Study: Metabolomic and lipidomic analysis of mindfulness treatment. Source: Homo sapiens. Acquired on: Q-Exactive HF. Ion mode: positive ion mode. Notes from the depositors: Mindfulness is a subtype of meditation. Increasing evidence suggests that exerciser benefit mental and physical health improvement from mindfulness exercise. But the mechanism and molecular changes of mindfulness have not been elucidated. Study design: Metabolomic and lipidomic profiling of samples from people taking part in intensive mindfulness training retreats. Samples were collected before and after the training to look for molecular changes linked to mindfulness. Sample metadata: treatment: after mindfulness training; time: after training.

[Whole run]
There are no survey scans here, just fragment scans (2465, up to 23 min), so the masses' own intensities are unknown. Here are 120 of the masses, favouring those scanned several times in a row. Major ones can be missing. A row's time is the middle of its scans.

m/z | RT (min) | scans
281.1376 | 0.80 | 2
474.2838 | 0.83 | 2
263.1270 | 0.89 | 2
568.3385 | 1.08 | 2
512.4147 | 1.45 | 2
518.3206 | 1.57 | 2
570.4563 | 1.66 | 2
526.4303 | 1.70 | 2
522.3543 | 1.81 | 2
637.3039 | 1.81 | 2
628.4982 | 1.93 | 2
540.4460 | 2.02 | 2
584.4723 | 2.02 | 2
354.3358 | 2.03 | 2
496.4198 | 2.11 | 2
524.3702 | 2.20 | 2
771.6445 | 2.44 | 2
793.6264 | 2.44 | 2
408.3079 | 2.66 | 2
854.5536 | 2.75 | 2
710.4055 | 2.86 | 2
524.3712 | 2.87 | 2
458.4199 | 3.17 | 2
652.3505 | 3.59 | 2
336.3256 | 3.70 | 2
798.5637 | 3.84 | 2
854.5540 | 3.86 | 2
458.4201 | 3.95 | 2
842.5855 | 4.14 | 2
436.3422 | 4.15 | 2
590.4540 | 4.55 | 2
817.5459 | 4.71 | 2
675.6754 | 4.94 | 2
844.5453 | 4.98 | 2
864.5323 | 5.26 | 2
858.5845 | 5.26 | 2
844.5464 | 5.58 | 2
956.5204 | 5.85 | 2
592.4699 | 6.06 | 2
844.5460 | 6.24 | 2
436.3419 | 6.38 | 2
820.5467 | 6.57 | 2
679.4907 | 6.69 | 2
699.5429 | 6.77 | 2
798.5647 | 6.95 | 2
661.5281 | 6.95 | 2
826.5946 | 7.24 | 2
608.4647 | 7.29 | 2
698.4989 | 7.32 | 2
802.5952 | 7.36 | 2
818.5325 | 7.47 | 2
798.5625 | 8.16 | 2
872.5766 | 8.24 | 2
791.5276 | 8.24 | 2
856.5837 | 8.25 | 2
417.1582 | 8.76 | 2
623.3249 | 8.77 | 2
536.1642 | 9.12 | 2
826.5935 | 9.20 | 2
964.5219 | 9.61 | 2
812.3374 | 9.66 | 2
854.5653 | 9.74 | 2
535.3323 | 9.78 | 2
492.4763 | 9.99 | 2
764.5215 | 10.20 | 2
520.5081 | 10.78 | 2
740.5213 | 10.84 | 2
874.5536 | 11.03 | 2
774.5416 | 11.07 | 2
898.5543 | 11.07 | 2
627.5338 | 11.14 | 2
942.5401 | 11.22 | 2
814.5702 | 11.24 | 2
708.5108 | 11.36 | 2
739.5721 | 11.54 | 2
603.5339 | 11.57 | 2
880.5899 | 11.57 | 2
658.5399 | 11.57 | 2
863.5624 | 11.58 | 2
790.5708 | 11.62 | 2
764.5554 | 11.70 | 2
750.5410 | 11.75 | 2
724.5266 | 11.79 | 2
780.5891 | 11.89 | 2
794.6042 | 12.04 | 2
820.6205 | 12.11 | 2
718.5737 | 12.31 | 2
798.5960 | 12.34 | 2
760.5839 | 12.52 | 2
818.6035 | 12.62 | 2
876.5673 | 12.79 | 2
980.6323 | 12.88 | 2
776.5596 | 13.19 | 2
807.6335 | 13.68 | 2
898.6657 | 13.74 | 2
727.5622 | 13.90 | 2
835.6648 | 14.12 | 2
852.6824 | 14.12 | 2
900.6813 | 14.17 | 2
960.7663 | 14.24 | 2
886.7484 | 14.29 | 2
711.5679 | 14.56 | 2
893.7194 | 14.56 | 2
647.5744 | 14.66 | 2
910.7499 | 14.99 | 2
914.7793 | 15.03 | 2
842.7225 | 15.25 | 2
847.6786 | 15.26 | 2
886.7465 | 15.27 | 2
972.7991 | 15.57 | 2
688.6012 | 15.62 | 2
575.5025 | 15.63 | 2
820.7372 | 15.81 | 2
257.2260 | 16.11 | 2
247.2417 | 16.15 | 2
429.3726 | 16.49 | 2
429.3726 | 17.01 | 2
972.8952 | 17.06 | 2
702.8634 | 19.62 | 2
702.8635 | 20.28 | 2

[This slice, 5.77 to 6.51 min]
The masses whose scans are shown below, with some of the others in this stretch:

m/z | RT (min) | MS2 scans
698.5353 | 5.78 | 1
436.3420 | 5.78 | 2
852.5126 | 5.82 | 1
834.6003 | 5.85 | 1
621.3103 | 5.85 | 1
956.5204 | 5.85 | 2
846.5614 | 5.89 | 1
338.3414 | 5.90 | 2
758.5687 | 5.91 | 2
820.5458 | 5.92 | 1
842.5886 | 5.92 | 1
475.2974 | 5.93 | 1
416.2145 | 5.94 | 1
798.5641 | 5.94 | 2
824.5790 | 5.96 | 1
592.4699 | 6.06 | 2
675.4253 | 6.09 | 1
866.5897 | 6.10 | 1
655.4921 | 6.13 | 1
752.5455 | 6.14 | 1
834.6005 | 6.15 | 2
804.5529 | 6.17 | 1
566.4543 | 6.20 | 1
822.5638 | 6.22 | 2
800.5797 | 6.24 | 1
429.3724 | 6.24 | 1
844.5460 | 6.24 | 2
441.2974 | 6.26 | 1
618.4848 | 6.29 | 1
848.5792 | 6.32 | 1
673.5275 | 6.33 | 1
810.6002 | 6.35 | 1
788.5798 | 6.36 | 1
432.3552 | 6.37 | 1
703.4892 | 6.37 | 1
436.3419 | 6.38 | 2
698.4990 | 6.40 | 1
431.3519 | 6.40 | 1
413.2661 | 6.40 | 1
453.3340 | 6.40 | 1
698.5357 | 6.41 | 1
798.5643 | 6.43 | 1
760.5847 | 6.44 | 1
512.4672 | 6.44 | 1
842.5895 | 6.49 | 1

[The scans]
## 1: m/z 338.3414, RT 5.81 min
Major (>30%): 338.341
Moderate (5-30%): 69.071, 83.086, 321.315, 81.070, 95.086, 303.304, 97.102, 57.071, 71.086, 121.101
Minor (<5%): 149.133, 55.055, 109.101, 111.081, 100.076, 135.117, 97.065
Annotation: Level 3: C22H43NO | [M+H]+ | FA 22:1 amide or isomer.
Peak formulas, by exact mass:
- 55.055 C4H7+
- 57.071 C4H9+
- 69.071 C5H9+
- 71.086 C5H11+
- 81.070 C6H9+
- 83.086 C6H11+
- 95.086 C7H11+
- 97.102 C7H13+
- 100.076 C5H10NO+
- 109.101 C8H13+
- 121.101 C9H13+
- 135.117 C10H15+
- 149.133 C11H17+
- 303.304 C22H39+
- 321.315 C22H41O+
- 338.341 precursor

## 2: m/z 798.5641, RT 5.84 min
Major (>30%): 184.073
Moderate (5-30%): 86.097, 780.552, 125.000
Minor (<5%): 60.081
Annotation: [M+H]+ of PC 36:4;O, C44H80NO9P. Estimated probability 0.96.
Peak formulas, by exact mass:
- 86.097 C5H12N+
- 125.000 C2H6O4P+
- 184.073 C5H15NO4P+

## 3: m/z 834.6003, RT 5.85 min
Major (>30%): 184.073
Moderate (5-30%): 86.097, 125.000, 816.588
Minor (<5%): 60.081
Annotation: Fragments are those of a phosphatidylcholine. Mass fits PC 40:6, C48H84NO8P, as [M+H]+. Only the total of carbons and double bonds is known.
Peak formulas, by exact mass:
- 86.097 C5H12N+
- 125.000 C2H6O4P+
- 184.073 C5H15NO4P+

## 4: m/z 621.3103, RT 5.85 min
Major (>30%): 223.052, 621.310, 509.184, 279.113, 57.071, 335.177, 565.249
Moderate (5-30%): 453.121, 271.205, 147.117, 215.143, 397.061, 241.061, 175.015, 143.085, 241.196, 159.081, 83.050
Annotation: Ion C33H51O7P2+, likely [M+H]+ of C33H50O7P2; structure open. Estimated probability 0.96.
Peak formulas, by exact mass:
- 57.071 C4H9+
- 83.050 C5H7O+
- 143.085 C11H11+
- 147.117 C11H15+
- 159.081 C11H11O+
- 175.015 C6H8O4P+
- 215.143 C15H19O+
- 223.052 C11H12O3P+
- 241.196 C18H25+
- 279.113 C8H25O6P2+
- 397.061 C17H19O7P2+
- 565.249 C29H43O7P2+
- 621.310 precursor

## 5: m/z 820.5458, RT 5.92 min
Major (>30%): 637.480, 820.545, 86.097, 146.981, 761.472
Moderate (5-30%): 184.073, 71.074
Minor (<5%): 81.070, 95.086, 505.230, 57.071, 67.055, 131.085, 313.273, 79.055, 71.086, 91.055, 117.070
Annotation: Comes out with scan 2, and together they fit one molecule, C44H80NO9P, as [M+H]+ there and [M+Na]+ here. That would make the ion C44H80NNaO9P+.
Peak formulas, by exact mass:
- 81.070 C6H9+
- 86.097 C5H12N+
- 95.086 C7H11+
- 146.981 C2H5NaO4P+
- 761.472 C41H71NaO9P+
- 820.545 precursor

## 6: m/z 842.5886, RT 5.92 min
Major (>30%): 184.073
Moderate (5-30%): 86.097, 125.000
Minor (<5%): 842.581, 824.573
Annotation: A weak lead: PC 38:4;O2, C46H84NO10P, [M+H]+. Estimated probability 0.67.
Peak formulas, by exact mass:
- 86.097 C5H12N+
- 125.000 C2H6O4P+
- 184.073 C5H15NO4P+

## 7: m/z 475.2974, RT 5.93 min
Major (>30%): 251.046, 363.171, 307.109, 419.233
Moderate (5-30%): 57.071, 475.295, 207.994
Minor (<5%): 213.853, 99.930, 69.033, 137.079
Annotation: Tentative composition C28H44O4P+. The call may need more than this one scan.

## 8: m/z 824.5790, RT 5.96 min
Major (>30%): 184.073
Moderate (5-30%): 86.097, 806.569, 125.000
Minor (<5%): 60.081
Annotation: Appears at about the same time as scan 6, and the two masses fit one molecule, C46H84NO10P, as [M+H]+ there and [M+H-H2O]+ here. From this scan alone: [M+H]+ of PC 38:5;O, C46H82NO9P. Estimated probability 0.94.
Peak formulas, by exact mass:
- 86.097 C5H12N+
- 125.000 C2H6O4P+
- 184.073 C5H15NO4P+
- 806.569 C46H81NO8P+

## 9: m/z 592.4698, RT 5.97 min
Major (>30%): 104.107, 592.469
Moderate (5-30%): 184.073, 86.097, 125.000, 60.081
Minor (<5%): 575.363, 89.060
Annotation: [M+H]+ of LPC O-24:1, C32H66NO6P. Estimated probability 0.95.
Peak formulas, by exact mass:
- 60.081 C3H10N+
- 86.097 C5H12N+
- 104.107 C5H14NO+
- 125.000 C2H6O4P+
- 184.073 C5H15NO4P+
- 592.469 precursor

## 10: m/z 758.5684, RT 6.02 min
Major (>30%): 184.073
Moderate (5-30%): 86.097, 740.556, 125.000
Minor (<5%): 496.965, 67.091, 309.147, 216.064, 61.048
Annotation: Level 3: PC 34:2 | C42H80NO8P | [M+H]+. Only the total of carbons and double bonds is known.
Peak formulas, by exact mass:
- 86.097 C5H12N+
- 125.000 C2H6O4P+
- 184.073 C5H15NO4P+

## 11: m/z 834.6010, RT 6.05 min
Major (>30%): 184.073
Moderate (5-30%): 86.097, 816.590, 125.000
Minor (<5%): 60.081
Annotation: Level 3: PC 40:6 | C48H84NO8P | [M+H]+. Sum composition; the individual chains are not resolved.
Peak formulas, by exact mass:
- 86.097 C5H12N+
- 125.000 C2H6O4P+
- 184.073 C5H15NO4P+
- 816.590 C48H83NO7P+

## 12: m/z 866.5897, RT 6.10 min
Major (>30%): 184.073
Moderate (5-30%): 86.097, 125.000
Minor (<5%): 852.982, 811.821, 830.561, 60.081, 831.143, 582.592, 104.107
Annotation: A weak lead: PC 40:6;O2, C48H84NO10P, [M+H]+. Estimated probability 0.69.
Peak formulas, by exact mass:
- 86.097 C5H12N+
- 125.000 C2H6O4P+
- 184.073 C5H15NO4P+

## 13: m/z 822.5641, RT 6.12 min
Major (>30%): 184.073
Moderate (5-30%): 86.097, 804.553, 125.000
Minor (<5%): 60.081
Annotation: Ion C46H81NO9P+, likely [M+H]+ of C46H80NO9P; structure open. Estimated probability 0.91. Class: Glycerophospholipids.
Peak formulas, by exact mass:
- 86.097 C5H12N+
- 125.000 C2H6O4P+
- 184.073 C5H15NO4P+
- 804.553 C46H79NO8P+

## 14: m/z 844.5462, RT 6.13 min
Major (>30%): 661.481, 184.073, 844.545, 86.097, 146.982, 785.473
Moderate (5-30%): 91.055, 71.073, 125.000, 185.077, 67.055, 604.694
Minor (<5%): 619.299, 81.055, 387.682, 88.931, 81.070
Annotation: Probably PC 38:6;O, C46H80NO9P, as [M+Na]+. Estimated probability 0.76.
Peak formulas, by exact mass:
- 67.055 C5H7+
- 86.097 C5H12N+
- 91.055 C7H7+
- 146.982 C2H5NaO4P+
- 785.473 C43H71NaO9P+
- 844.545 precursor

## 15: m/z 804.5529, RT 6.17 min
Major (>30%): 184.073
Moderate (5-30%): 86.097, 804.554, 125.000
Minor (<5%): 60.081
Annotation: Ion C46H79NO8P+, likely [M+H]+ of C46H78NO8P; structure open. Estimated probability 0.99. Class: Glycerophospholipids.
Peak formulas, by exact mass:
- 86.097 C5H12N+
- 125.000 C2H6O4P+
- 184.073 C5H15NO4P+
- 804.554 precursor

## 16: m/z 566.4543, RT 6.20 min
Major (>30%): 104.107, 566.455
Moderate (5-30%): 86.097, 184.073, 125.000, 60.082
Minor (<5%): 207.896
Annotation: Composition C30H65NO6P+; not identified further. Estimated probability 1.00. Class: Glycerophospholipids.
Peak formulas, by exact mass:
- 60.082 C3H10N+
- 86.097 C5H12N+
- 104.107 C5H14NO+
- 125.000 C2H6O4P+
- 184.073 C5H15NO4P+
- 566.455 precursor

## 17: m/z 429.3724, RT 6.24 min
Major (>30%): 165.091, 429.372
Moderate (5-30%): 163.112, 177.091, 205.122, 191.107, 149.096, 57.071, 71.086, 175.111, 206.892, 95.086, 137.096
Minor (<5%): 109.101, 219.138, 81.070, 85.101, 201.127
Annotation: Composition C29H49O2+; not identified further. Estimated probability 0.98.
Ranked candidates for C29H48O2 [M+H]+:
- Cc1c(C)c2c(c(C)c1O)CCC(C)(C=CCC(C)CCCC(C)CCCC(C)C)O2 0.26
- not listed 0.74
Peak formulas, by exact mass:
- 57.071 C4H9+
- 71.086 C5H11+
- 81.070 C6H9+
- 85.101 C6H13+
- 95.086 C7H11+
- 109.101 C8H13+
- 137.096 C9H13O+
- 149.096 C10H13O+
- 163.112 C11H15O+
- 165.091 C10H13O2+
- 175.111 C12H15O+
- 177.091 C11H13O2+
- 191.107 C12H15O2+
- 205.122 C13H17O2+
- 219.138 C14H19O2+
- 429.372 precursor

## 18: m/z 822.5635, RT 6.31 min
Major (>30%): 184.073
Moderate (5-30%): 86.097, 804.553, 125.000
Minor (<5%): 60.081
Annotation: Ion C46H81NO9P+, likely [M+H]+ of C46H80NO9P; structure open. Estimated probability 0.91.
Peak formulas, by exact mass:
- 86.097 C5H12N+
- 125.000 C2H6O4P+
- 184.073 C5H15NO4P+
- 804.553 C46H79NO8P+

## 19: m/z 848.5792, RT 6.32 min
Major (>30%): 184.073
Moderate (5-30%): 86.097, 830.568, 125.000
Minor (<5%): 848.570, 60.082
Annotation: Ion C48H83NO9P+, likely [M+H]+ of C48H82NO9P; structure open. Estimated probability 0.94. Class: Glycerophospholipids.
Peak formulas, by exact mass:
- 86.097 C5H12N+
- 125.000 C2H6O4P+
- 184.073 C5H15NO4P+
- 830.568 C48H81NO8P+

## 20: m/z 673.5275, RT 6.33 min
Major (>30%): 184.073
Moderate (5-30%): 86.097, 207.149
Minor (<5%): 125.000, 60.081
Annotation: SM 32:2;O2, C37H73N2O6P, [M+H]+; sphingomyelin by its class-specific fragments.
Peak formulas, by exact mass:
- 86.097 C5H12N+
- 184.073 C5H15NO4P+

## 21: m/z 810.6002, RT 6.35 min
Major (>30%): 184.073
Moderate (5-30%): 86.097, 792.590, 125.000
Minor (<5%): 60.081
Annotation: [M+H]+ of PC 38:4, C46H84NO8P (rule-based lipid annotation). Only the total of carbons and double bonds is known.
Peak formulas, by exact mass:
- 86.097 C5H12N+
- 125.000 C2H6O4P+
- 184.073 C5H15NO4P+
- 792.590 C46H83NO7P+

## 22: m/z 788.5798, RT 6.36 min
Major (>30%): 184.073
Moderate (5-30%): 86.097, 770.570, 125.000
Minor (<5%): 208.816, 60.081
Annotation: Tentative composition C43H83NO9P+.
Peak formulas, by exact mass:
- 86.097 C5H12N+
- 125.000 C2H6O4P+
- 184.073 C5H15NO4P+
- 770.570 C43H81NO8P+

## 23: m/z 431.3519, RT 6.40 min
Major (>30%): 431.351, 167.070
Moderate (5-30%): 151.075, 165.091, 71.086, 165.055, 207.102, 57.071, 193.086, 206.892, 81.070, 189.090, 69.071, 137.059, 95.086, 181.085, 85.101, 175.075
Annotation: Composition C28H47O3+; not identified further. Estimated probability 0.99. Class: Prenol lipids.
Peak formulas, by exact mass:
- 57.071 C4H9+
- 69.071 C5H9+
- 71.086 C5H11+
- 81.070 C6H9+
- 85.101 C6H13+
- 95.086 C7H11+
- 137.059 C8H9O2+
- 151.075 C9H11O2+
- 165.055 C9H9O3+
- 165.091 C10H13O2+
- 167.070 C9H11O3+
- 175.075 C11H11O2+
- 193.086 C11H13O3+
- 207.102 C12H15O3+
- 431.351 precursor

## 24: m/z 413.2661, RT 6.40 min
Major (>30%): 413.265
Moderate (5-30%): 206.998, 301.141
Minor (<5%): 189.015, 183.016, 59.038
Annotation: Ion C24H38NaO4+, likely [M+Na]+ of C24H38O4; structure open.

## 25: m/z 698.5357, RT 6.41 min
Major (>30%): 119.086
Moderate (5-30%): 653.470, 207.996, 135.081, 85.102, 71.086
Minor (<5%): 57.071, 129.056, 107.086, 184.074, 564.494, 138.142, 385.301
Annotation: By mass alone: 135.081 C9H11O+, 119.086 C9H11+, 85.102 C6H13+, 71.086 C5H11+.

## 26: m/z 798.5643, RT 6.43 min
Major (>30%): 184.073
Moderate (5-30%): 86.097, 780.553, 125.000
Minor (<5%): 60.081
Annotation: [M+H]+ of PC 36:4;O, C44H80NO9P. Estimated probability 0.97.
Peak formulas, by exact mass:
- 86.097 C5H12N+
- 125.000 C2H6O4P+
- 184.073 C5H15NO4P+
- 780.553 C44H79NO8P+

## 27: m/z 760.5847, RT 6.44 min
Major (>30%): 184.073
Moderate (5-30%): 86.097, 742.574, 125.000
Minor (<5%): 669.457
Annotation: phosphatidylcholine; PC 34:1; C42H82NO8P; [M+H]+.
Peak formulas, by exact mass:
- 86.097 C5H12N+
- 125.000 C2H6O4P+
- 184.073 C5H15NO4P+
- 742.574 C42H81NO7P+

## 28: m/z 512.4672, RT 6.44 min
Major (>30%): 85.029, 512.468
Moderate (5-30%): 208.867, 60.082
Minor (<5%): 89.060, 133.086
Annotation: Composition C31H62NO4+; not identified further. Estimated probability 0.99. Class: Fatty Acyls.
Peak formulas, by exact mass:
- 60.082 C3H10N+
- 85.029 C4H5O2+
- 512.468 precursor

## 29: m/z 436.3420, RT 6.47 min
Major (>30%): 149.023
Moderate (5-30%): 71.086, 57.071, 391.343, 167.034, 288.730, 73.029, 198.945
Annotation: Ion C26H46NO4+, likely [M+NH4]+ of C26H42O4; structure open. Estimated probability 0.91. Class: Benzene and substituted derivatives.
Ranked candidates for C26H42O4 [M+NH4]+:
- Dinonyl phthalate, CCCCCCCCCOC(=O)c1ccccc1C(=O)OCCCCCCCCC 0.11
- Octyl decyl phthalate, CCCCCCCCCCOC(=O)c1ccccc1C(=O)OCCCCCCCC 0.05
- 1-O-heptyl 2-O-undecyl benzene-1,2-dicarboxylate, CCCCCCCCCCCOC(=O)c1ccccc1C(=O)OCCCCCCC 0.04
- bis(2-ethylheptyl) benzene-1,2-dicarboxylate, CCCCCC(CC)COC(=O)c1ccccc1C(=O)OCC(CC)CCCCC 0.03
- not listed 0.77
Peak formulas, by exact mass:
- 57.071 C4H9+
- 71.086 C5H11+
- 73.029 C3H5O2+
- 149.023 C8H5O3+
- 167.034 C8H7O4+

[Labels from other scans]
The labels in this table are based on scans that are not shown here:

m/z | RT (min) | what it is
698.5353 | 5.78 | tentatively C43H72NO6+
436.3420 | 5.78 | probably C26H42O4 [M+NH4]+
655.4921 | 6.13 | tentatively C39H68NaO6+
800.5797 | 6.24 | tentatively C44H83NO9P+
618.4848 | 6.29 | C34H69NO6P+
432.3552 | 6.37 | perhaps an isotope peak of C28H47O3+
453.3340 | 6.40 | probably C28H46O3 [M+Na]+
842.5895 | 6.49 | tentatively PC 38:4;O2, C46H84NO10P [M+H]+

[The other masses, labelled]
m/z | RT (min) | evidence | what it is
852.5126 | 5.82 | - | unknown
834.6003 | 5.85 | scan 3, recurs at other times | PC 40:6, C48H84NO8P [M+H]+ (perhaps background, or a peak's tail)
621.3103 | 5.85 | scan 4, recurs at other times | probably C33H50O7P2 [M+H]+ (perhaps background, or a peak's tail)
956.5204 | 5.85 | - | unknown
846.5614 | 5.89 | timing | probably [M+Na]+ of the molecule that gives 824.5790 (PC 38:5;O)
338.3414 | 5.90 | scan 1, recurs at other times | tentatively FA 22:1 amide or an isomer, C22H43NO [M+H]+, usually a lab contaminant (perhaps background, or a peak's tail)
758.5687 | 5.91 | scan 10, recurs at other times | PC 34:2, C42H80NO8P [M+H]+ (perhaps background, or a peak's tail)
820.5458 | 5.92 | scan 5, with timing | probably [M+Na]+ of the molecule that gives 798.5641 (PC 36:4;O)
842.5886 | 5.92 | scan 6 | tentatively PC 38:4;O2, C46H84NO10P [M+H]+
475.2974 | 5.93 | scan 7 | tentatively C28H44O4P+
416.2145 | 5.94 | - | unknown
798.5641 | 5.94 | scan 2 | PC 36:4;O, C44H80NO9P [M+H]+
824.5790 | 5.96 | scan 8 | PC 38:5;O, C46H82NO9P [M+H]+
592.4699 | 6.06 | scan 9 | LPC O-24:1, C32H66NO6P [M+H]+
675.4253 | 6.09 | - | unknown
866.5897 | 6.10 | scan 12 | tentatively PC 40:6;O2, C48H84NO10P [M+H]+
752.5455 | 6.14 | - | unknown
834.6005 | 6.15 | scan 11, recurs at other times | PC 40:6, C48H84NO8P [M+H]+ (perhaps background, or a peak's tail)
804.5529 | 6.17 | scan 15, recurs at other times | probably C46H78NO8P [M+H]+ (perhaps background, or a peak's tail)
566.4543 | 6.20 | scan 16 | C30H65NO6P+
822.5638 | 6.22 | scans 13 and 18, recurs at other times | probably C46H80NO9P [M+H]+ (perhaps background, or a peak's tail)
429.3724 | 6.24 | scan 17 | C29H49O2+
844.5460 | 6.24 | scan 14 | likely PC 38:6;O, C46H80NO9P [M+Na]+
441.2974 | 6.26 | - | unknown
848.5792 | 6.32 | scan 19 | probably C48H82NO9P [M+H]+
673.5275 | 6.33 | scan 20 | SM 32:2;O2, C37H73N2O6P [M+H]+
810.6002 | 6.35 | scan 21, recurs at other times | PC 38:4, C46H84NO8P [M+H]+ (perhaps background, or a peak's tail)
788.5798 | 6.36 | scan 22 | tentatively C43H83NO9P+
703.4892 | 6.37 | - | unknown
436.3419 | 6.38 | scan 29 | probably C26H42O4 [M+NH4]+
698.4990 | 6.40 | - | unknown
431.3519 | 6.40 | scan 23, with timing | probably [M+H]+ of the molecule that gives 453.3340 (C28H46O3)
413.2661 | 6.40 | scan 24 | probably C24H38O4 [M+Na]+
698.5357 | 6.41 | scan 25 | unknown
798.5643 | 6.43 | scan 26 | PC 36:4;O, C44H80NO9P [M+H]+
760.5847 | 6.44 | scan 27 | PC 34:1, C42H82NO8P [M+H]+
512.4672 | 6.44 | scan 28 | C31H62NO4+

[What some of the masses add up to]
- At 5.94 min, 2 masses probably come from one molecule, PC 36:4;O (C44H80NO9P): 798.5641 [M+H]+ and 820.5458 [M+Na]+.
- At 5.96 min, 2 masses probably come from one molecule, PC 38:5;O (C46H82NO9P): 824.5790 [M+H]+ and 846.5614 [M+Na]+.
- At 6.40 min, 2 masses probably come from one molecule, C28H46O3: 453.3340 [M+Na]+ and 431.3519 [M+H]+.